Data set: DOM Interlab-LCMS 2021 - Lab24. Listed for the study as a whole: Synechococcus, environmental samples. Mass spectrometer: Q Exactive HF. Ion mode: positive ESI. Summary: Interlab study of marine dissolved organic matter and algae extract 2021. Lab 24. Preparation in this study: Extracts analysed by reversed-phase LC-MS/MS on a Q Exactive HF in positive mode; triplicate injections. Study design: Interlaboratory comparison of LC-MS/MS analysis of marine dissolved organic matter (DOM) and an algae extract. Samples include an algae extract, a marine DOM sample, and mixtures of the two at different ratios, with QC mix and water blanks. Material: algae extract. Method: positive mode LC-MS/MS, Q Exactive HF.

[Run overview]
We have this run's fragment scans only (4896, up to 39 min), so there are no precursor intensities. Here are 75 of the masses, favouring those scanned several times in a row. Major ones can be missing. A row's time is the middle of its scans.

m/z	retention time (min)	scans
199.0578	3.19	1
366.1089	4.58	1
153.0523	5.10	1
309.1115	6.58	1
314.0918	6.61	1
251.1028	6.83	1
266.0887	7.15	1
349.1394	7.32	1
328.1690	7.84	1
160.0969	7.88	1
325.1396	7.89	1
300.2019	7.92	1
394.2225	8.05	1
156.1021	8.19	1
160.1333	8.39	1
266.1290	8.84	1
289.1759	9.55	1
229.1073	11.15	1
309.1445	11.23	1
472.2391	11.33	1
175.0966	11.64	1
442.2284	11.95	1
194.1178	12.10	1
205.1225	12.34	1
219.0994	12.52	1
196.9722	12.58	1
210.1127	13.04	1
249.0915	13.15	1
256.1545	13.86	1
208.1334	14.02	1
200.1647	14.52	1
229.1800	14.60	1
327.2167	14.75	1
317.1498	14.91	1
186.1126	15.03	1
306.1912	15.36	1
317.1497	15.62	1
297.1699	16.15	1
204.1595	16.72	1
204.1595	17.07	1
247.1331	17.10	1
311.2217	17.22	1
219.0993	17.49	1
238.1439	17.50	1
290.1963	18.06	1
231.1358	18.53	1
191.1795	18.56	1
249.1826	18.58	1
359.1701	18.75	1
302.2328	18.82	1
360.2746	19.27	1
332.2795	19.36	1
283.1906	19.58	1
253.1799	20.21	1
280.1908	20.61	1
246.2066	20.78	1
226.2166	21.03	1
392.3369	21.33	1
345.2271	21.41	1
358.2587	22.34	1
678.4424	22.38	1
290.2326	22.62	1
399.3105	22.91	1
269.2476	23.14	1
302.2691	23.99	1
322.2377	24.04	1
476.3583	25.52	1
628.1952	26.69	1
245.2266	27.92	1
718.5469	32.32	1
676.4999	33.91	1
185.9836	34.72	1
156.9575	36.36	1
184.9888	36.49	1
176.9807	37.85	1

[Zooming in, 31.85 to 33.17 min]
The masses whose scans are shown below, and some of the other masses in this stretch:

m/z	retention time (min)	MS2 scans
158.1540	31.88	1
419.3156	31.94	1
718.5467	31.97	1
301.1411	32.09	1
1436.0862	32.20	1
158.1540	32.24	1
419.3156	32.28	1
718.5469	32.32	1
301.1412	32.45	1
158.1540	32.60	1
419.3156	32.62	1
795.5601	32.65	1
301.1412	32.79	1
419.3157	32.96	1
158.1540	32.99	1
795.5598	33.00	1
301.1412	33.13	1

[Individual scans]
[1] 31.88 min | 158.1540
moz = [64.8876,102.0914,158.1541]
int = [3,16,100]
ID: C9H20NO+; most likely C9H19NO as [M+H]+. No structure assigned. This scan alone may not settle the call. Estimated probability 0.86.
Peak formulas, by exact mass:
  m/z 102.0914 C5H12NO+ (C4H8 lost)
  m/z 158.1541 C9H20NO+ (precursor)

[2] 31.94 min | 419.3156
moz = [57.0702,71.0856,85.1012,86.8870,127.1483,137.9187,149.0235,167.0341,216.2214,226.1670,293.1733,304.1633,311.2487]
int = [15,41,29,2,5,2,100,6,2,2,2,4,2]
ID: Candidate ion formulas, none certain: C26H43O4+ 0.88. If C26H43O4+: assigned product ions: 167.0341 C8H7O4+, 149.0235 C8H5O3+, 127.1483 C9H19+, 85.1012 C6H13+, 71.0856 C5H11+, 57.0702 C4H9+. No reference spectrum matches. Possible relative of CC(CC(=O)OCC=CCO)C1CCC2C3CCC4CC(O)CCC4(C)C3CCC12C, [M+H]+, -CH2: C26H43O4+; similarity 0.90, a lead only.

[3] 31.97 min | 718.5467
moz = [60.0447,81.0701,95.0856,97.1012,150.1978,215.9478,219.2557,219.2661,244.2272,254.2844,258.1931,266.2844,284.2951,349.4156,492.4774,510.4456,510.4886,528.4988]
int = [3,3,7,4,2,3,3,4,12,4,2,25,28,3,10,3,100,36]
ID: C39H76NO10+; most likely C39H75NO10 as [M+H]+. No structure assigned. Estimated probability 0.92. Likely class: Sphingolipids.
Peak formulas, by exact mass:
  m/z 95.0856 C7H11+
  m/z 97.1012 C7H13+
  m/z 244.2272 C14H30NO2+
  m/z 254.2844 C17H36N+
  m/z 266.2844 C18H36N+
  m/z 284.2951 C18H38NO+
  m/z 492.4774 C32H62NO2+
  m/z 510.4886 C32H64NO3+
  m/z 528.4988 C32H66NO4+
Possible structures for C39H75NO10 [M+H]+ (probability):
  0.16 CCCCCCCCCCCCCCCC(O)C(COC1OC(C(=O)OC)C(O)C(O)C1O)NC(=O)C(O)CCCCCCCCCCCC
  0.84 none of these

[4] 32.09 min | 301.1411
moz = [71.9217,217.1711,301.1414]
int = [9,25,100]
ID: Composition C16H22NaO4+; not identified further. This ion alone may not settle the call.

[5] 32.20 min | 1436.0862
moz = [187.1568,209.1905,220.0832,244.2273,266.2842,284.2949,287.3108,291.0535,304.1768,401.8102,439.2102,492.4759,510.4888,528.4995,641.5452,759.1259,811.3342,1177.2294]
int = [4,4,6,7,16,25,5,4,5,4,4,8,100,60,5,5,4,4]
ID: [2M+H]+ of C39H75NO10; a weak lead is CCCCCCCCCCCCCCCC(O)C(COC1OC(C(=O)O)C(O)C(O)C1O)NC(=O)C(O)CCCCCCCCCCCCC or something close to it. Estimated probability 0.51. Likely class: Sphingolipids. This ion alone may not settle the call.
Peak formulas, by exact mass:
  m/z 209.1905 C14H25O+
  m/z 244.2273 C14H30NO2+
  m/z 266.2842 C18H36N+
  m/z 284.2949 C18H38NO+
  m/z 304.1768 C14H26NO6+
  m/z 510.4888 C32H64NO3+

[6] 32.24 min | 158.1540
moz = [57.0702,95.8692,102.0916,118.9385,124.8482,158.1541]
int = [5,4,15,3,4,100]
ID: C9H20NO+; most likely C9H19NO as [M+H]+. No structure assigned. Estimated probability 0.93.
Peak formulas, by exact mass:
  m/z 57.0702 C4H9+
  m/z 102.0916 C5H12NO+ (C4H8 lost)
  m/z 158.1541 C9H20NO+ (precursor)

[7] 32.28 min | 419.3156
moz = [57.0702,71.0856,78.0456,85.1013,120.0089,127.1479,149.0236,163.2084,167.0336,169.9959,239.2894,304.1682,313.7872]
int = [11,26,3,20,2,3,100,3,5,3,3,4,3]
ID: The ion is best explained as C26H43O4+.
Peak formulas, by exact mass:
  m/z 57.0702 C4H9+
  m/z 71.0856 C5H11+
  m/z 85.1013 C6H13+
  m/z 149.0236 C8H5O3+
  m/z 167.0336 C8H7O4+

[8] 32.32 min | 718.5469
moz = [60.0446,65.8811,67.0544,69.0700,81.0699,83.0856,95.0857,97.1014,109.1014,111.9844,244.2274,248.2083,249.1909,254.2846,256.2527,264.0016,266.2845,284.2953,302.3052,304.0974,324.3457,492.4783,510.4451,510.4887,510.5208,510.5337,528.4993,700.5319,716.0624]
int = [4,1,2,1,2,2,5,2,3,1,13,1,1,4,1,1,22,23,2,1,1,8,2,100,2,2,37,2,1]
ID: C39H76NO10+; most likely C39H75NO10 as [M+H]+. No structure assigned. Estimated probability 0.93. Likely class: Sphingolipids.
Peak formulas, by exact mass:
  m/z 95.0857 C7H11+
  m/z 244.2274 C14H30NO2+
  m/z 254.2846 C17H36N+
  m/z 266.2845 C18H36N+
  m/z 284.2953 C18H38NO+
  m/z 492.4783 C32H62NO2+
  m/z 510.4887 C32H64NO3+
  m/z 528.4993 C32H66NO4+
Possible structures for C39H75NO10 [M+H]+ (probability):
  0.16 CCCCCCCCCCCCCCCC(O)C(COC1OC(C(=O)OC)C(O)C(O)C1O)NC(=O)C(O)CCCCCCCCCCCC
  0.84 none of these

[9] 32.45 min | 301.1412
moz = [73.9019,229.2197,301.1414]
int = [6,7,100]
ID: Composition C16H22NaO4+; not identified further. This ion alone may not settle the call.

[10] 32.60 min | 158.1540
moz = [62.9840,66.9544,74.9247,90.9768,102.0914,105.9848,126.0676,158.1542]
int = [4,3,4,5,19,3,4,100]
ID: C9H20NO+; most likely C9H19NO as [M+H]+. No structure assigned.

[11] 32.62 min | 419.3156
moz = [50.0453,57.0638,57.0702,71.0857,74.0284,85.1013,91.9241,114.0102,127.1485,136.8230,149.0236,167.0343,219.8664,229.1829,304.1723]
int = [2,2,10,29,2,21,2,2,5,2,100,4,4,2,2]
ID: Level 4: C26H43O4+.
Peak formulas, by exact mass:
  m/z 57.0702 C4H9+
  m/z 71.0857 C5H11+
  m/z 85.1013 C6H13+
  m/z 127.1485 C9H19+
  m/z 149.0236 C8H5O3+

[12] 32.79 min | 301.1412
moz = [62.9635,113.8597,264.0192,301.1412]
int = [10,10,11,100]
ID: Composition C16H22NaO4+; not identified further. This ion alone may not settle the call.

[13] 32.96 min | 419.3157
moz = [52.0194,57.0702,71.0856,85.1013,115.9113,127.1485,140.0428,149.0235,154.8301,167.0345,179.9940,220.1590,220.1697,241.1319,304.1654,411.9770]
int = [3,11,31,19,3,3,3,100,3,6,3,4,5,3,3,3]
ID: Candidate ion formulas, none certain: C26H43O4+ 0.86. The first would be C26H42O4 as [M+H]+. If C26H43O4+: assigned product ions: 167.0345 C8H7O4+, 149.0235 C8H5O3+, 85.1013 C6H13+, 71.0856 C5H11+, 57.0702 C4H9+. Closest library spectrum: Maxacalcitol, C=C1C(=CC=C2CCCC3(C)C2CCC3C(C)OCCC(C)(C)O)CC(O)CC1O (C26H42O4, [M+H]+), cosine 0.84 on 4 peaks; too weak to name it. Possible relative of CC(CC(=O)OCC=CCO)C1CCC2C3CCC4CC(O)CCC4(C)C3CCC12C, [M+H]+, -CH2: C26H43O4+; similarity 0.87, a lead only.

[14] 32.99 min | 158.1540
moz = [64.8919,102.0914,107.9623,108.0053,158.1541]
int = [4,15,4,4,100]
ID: C9H20NO+; most likely C9H19NO as [M+H]+. No structure assigned. Estimated probability 0.92.
Peak formulas, by exact mass:
  m/z 102.0914 C5H12NO+ (C4H8 lost)
  m/z 158.1541 C9H20NO+ (precursor)

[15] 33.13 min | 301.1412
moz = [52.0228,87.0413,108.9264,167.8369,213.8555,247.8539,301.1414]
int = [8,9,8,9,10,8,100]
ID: Composition C16H22NaO4+; not identified further. This ion alone may not settle the call.

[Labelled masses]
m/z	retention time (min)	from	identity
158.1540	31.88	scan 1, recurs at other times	probably C9H19NO [M+H]+ (perhaps background, or a peak's tail)
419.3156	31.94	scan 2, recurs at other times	not assigned (perhaps background, or a peak's tail)
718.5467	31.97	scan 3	probably C39H75NO10 [M+H]+
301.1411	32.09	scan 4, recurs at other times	probably C16H22NaO4+ (perhaps background, or a peak's tail)
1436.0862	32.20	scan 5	tentatively CCCCCCCCCCCCCCCC(O)C(COC1OC(C(=O)O)C(O)C(O)C1O)NC(=O)C(O)CCCCCCCCCCCCC or an isomer, C39H75NO10 [2M+H]+
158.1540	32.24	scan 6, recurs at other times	probably C9H19NO [M+H]+ (perhaps background, or a peak's tail)
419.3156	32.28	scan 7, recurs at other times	C26H43O4+ (perhaps background, or a peak's tail)
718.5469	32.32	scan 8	probably C39H75NO10 [M+H]+
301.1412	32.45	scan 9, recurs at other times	probably C16H22NaO4+ (perhaps background, or a peak's tail)
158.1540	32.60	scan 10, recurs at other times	probably C9H19NO [M+H]+ (perhaps background, or a peak's tail)
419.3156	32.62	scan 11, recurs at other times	C26H43O4+ (perhaps background, or a peak's tail)
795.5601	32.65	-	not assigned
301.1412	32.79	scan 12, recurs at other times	probably C16H22NaO4+ (perhaps background, or a peak's tail)
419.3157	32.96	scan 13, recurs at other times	not assigned (perhaps background, or a peak's tail)
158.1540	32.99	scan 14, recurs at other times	probably C9H19NO [M+H]+ (perhaps background, or a peak's tail)
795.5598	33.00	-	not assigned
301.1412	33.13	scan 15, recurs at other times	probably C16H22NaO4+ (perhaps background, or a peak's tail)